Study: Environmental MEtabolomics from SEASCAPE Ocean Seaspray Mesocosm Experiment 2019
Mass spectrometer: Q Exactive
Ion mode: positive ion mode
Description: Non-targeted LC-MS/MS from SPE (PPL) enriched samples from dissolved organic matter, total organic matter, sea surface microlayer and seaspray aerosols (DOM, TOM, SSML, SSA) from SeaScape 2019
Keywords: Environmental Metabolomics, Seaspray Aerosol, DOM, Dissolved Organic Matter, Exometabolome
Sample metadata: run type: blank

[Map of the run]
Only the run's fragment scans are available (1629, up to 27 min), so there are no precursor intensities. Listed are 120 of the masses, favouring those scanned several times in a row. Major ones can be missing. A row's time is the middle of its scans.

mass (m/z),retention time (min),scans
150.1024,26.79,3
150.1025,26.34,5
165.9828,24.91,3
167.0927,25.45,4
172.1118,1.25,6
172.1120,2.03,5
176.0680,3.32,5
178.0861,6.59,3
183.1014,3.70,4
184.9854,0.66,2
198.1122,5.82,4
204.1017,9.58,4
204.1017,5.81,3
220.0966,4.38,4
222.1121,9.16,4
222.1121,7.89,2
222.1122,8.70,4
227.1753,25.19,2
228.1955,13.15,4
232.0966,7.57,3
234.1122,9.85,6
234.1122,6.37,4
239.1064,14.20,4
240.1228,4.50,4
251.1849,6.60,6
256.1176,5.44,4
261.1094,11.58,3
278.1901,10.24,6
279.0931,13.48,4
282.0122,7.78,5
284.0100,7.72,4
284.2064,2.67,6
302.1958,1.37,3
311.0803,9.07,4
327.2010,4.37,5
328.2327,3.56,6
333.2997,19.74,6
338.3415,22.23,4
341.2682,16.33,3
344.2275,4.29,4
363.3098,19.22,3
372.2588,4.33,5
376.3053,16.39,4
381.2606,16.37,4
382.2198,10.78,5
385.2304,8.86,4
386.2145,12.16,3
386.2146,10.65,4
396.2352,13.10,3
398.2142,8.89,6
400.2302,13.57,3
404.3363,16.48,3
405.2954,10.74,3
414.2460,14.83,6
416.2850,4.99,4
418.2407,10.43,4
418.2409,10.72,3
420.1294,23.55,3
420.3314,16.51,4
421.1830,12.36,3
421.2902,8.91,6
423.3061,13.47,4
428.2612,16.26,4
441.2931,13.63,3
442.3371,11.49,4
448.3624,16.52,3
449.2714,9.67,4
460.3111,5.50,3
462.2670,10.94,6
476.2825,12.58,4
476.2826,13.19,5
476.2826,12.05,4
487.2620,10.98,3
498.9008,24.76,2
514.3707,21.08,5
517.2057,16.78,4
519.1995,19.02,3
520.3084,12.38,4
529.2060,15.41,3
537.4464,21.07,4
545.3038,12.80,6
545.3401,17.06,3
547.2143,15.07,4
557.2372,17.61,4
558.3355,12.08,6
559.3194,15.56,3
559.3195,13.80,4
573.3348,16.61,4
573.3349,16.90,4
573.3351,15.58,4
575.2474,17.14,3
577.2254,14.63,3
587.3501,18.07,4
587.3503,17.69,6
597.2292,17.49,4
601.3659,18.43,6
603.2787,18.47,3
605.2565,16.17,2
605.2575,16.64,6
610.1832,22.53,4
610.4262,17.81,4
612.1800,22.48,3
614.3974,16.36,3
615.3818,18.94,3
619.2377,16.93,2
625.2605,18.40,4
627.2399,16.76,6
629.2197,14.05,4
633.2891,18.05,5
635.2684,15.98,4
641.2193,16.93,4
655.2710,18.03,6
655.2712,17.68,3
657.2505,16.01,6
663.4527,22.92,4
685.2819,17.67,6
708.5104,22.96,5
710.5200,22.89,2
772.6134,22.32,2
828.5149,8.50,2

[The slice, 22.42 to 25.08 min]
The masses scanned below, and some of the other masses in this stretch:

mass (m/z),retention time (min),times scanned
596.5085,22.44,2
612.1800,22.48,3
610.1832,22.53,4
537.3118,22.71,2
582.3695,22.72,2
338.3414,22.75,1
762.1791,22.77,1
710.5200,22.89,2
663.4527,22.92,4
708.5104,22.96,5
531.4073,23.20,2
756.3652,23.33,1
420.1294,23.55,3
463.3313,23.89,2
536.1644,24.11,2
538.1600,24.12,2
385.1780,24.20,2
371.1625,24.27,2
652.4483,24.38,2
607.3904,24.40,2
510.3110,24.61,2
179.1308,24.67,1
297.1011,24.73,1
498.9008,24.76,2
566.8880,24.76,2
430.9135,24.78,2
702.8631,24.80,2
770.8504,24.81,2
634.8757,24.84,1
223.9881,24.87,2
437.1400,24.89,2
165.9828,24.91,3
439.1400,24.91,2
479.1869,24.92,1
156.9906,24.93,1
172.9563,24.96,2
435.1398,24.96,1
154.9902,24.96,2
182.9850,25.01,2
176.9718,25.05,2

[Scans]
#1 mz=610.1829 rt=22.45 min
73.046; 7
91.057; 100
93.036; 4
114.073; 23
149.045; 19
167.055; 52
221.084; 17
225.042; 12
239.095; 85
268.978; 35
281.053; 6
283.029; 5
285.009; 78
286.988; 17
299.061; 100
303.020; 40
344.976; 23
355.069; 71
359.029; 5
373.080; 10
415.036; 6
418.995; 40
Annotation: Likely siloxane background ion.

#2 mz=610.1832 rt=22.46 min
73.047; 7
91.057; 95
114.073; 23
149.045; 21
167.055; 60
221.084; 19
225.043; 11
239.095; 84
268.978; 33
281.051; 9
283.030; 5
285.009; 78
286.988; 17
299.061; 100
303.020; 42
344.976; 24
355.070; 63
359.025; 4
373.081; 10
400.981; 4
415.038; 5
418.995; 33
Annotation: Likely siloxane background ion.

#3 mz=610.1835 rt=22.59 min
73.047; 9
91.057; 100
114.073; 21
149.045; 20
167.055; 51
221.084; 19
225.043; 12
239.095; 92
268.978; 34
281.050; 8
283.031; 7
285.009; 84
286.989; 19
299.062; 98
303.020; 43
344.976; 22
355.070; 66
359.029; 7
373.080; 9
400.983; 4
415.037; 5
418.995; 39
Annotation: Likely siloxane background ion.

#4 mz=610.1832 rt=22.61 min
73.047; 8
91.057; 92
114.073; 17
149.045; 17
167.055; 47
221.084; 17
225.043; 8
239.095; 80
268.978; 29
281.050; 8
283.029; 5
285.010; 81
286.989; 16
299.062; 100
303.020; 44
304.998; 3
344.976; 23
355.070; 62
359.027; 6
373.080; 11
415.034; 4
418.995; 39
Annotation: Likely siloxane background ion.

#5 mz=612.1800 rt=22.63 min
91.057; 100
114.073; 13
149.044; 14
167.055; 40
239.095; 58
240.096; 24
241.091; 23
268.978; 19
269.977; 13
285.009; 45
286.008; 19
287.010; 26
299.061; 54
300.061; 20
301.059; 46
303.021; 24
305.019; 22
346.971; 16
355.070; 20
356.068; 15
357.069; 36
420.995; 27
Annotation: Likely siloxane background ion. This scan alone may not settle the call.

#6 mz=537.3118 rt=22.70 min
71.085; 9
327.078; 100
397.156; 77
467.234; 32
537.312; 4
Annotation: C33H46O4P+; most likely C33H45O4P as [M+H]+. No structure assigned.
Annotated peaks: 537.312 = C33H46O4P+ precursor; 467.234 = C28H36O4P+; 397.156 = C23H26O4P+; 327.078 = C18H16O4P+; 71.085 = C5H11+
Chance of each structure for C33H45O4P [M+H]+: tris[4-(2-methylbutan-2-yl)phenyl] phosphate, CCC(C)(C)c1ccc(OP(=O)(Oc2ccc(C(C)(C)CC)cc2)Oc2ccc(C(C)(C)CC)cc2)cc1: 49%; tris[2-(2-methylbutan-2-yl)phenyl] phosphate, CCC(C)(C)c1ccccc1OP(=O)(Oc1ccccc1C(C)(C)CC)Oc1ccccc1C(C)(C)CC: 5%; none of these: 46%

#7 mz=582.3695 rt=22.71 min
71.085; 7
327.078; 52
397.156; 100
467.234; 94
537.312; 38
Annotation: Precursor loses C2H7N to 537.312. Fragments with one fitting formula: 71.085 C5H11+. Ranked ion formulas (unconfirmed): C35H53NO4P+ 0.24.

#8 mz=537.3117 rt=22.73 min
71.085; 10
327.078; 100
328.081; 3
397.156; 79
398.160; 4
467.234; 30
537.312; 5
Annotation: C33H46O4P+; most likely C33H45O4P as [M+H]+. No structure assigned.
Annotated peaks: 537.312 = C33H46O4P+ precursor; 467.234 = C28H36O4P+; 397.156 = C23H26O4P+; 327.078 = C18H16O4P+; 71.085 = C5H11+
Chance of each structure for C33H45O4P [M+H]+: tris[4-(2-methylbutan-2-yl)phenyl] phosphate, CCC(C)(C)c1ccc(OP(=O)(Oc2ccc(C(C)(C)CC)cc2)Oc2ccc(C(C)(C)CC)cc2)cc1: 42%; tris[2-(2-methylbutan-2-yl)phenyl] phosphate, CCC(C)(C)c1ccccc1OP(=O)(Oc1ccccc1C(C)(C)CC)Oc1ccccc1C(C)(C)CC: 10%; none of these: 48%

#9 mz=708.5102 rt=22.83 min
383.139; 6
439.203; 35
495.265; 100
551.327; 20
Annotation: Ranked ion formulas (unconfirmed): C44H71NO4P+ 0.16.

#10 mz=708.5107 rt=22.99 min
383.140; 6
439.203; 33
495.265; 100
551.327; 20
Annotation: Ranked ion formulas (unconfirmed): C44H71NO4P+ 0.18.

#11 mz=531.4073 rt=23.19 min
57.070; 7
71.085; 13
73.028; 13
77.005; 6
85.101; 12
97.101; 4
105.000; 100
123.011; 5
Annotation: [M+H]+ of C30H58O5S; probably CCCCCCCCCCCCOC(=O)CCSCCC(=O)OCCCCCCC(O)CCCCC or a near isomer. Likely class: Carboxylic acids and derivatives.
Annotated peaks: 123.011 = C3H7O3S+; 105.000 = C3H5O2S+; 85.101 = C6H13+; 77.005 = C2H5OS+; 73.028 = C3H5O2+; 71.085 = C5H11+; 57.070 = C4H9+

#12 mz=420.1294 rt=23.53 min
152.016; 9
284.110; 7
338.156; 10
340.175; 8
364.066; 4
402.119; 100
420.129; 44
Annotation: C21H26NO4S2+; most likely C21H25NO4S2 as [M+H]+. No structure assigned.
Annotated peaks: 420.129 = C21H26NO4S2+ precursor; 402.119 = C21H24NO3S2+; 338.156 = C21H24NOS+; 284.110 = C17H18NOS+; 152.016 = C7H6NOS+

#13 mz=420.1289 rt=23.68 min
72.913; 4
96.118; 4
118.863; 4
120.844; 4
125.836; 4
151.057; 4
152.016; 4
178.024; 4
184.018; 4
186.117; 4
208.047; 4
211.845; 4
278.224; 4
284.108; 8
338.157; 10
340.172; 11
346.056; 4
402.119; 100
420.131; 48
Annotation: C21H26NO4S2+; most likely C21H25NO4S2 as [M+H]+. No structure assigned.
Annotated peaks: 420.131 = C21H26NO4S2+ precursor; 402.119 = C21H24NO3S2+; 346.056 = C17H16NO3S2+; 340.172 = C21H26NOS+; 338.157 = C21H24NOS+; 152.016 = C7H6NOS+

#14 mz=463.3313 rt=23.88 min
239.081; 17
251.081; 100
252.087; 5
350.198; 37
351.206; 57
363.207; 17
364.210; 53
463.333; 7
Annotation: [M+H]+ of C30H42N2O2; a weak lead is 1,4-bis(octylamino)anthracene-9,10-dione, CCCCCCCCNc1ccc(NCCCCCCCC)c2c1C(=O)c1ccccc1C2=O or something close to it. Likely class: Anthracenes.
Annotated peaks: 463.333 = C30H43N2O2+ precursor; 363.207 = C23H27N2O2+; 351.206 = C22H27N2O2+; 350.198 = C22H26N2O2+•; 251.081 = C15H11N2O2+; 239.081 = C14H11N2O2+
Chance of each structure for C30H42N2O2 [M+H]+: 1,4-bis(octylamino)anthracene-9,10-dione, CCCCCCCCNc1ccc(NCCCCCCCC)c2c1C(=O)c1ccccc1C2=O: 26%; 1,4-bis(2-ethylhexylamino)anthracene-9,10-dione, CCCCC(CC)CNc1ccc(NCC(CC)CCCC)c2c1C(=O)c1ccccc1C2=O: 26%; none of these: 48%

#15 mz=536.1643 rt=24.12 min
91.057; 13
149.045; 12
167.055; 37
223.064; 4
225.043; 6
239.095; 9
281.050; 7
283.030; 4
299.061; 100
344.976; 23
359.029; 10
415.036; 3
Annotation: Likely siloxane background ion.

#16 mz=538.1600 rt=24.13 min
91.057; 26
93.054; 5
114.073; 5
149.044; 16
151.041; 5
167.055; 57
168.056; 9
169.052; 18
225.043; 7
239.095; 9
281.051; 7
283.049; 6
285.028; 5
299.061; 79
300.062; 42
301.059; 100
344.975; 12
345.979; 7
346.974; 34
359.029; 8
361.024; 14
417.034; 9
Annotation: Fragments with one fitting formula: 149.044 C5H9O5+, 93.054 C3H9O3+.

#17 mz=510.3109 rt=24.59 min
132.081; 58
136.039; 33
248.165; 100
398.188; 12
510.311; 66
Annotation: [M+H]+ of C33H39N3O2, probably Cyasorb, CCCCCCCCOc1ccc(-c2nc(-c3ccc(C)cc3C)nc(-c3ccc(C)cc3C)n2)c(O)c1. Likely class: Phenol ethers.
Annotated peaks: 510.311 = C33H40N3O2+ precursor; 248.165 = C15H22NO2+; 136.039 = C7H6NO2+; 132.081 = C9H10N+
Chance of each structure for C33H39N3O2 [M+H]+: Cyasorb, CCCCCCCCOc1ccc(-c2nc(-c3ccc(C)cc3C)nc(-c3ccc(C)cc3C)n2)c(O)c1: 82%; CCCCC(CC)COc1ccc(-c2nc(-c3ccc(C)cc3C)nc(-c3ccc(C)cc3C)n2)c(O)c1: 3%; none of these: 15%

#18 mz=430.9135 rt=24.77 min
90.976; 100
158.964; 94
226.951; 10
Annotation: Likely salt cluster ion.

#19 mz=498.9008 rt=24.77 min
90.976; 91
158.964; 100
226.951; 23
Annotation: Likely salt cluster ion.

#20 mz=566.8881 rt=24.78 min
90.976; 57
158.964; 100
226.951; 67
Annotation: Likely salt cluster ion.

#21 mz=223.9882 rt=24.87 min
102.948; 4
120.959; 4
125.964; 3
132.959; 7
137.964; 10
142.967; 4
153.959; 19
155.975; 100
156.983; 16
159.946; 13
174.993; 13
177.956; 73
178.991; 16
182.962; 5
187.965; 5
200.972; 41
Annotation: Likely inorganic or metal-containing ion.

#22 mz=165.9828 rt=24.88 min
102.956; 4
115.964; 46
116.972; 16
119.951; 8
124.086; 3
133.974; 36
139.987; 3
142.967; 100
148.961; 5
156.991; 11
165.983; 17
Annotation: Likely inorganic or metal-containing ion.

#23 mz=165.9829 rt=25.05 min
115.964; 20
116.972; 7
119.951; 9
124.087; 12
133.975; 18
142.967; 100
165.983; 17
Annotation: Likely inorganic or metal-containing ion.

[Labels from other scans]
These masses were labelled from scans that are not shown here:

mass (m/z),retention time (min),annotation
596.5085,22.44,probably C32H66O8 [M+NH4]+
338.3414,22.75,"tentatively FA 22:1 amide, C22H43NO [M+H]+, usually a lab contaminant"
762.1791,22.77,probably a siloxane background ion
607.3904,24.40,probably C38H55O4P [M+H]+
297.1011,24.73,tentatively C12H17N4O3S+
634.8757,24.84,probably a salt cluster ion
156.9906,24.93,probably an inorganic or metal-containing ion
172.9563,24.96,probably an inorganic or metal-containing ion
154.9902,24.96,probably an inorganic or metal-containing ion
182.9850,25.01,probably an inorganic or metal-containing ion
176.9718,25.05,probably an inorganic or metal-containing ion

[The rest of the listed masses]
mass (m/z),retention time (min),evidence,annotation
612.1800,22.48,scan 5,probably a siloxane background ion
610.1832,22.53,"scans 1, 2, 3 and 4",probably a siloxane background ion
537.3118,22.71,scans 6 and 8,probably C33H45O4P [M+H]+
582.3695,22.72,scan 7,unknown
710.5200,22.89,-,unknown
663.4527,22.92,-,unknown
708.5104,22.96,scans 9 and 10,unknown
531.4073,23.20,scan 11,"likely CCCCCCCCCCCCOC(=O)CCSCCC(=O)OCCCCCCC(O)CCCCC or an isomer, C30H58O5S [M+H]+, usually a lab contaminant"
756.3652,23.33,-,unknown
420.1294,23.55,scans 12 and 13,probably C21H25NO4S2 [M+H]+
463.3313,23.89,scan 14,"tentatively 1,4-bis(octylamino)anthracene-9,10-dione or an isomer, C30H42N2O2 [M+H]+, usually a lab contaminant"
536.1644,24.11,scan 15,probably a siloxane background ion
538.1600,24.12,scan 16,unknown
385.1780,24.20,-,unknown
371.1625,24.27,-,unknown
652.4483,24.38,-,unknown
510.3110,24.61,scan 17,"likely Cyasorb, C33H39N3O2 [M+H]+, usually a lab contaminant"
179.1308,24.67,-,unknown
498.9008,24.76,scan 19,probably a salt cluster ion
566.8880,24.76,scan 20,probably a salt cluster ion
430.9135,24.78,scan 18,probably a salt cluster ion
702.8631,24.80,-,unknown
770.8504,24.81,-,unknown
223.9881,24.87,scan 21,probably an inorganic or metal-containing ion
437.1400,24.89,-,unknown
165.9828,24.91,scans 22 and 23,probably an inorganic or metal-containing ion
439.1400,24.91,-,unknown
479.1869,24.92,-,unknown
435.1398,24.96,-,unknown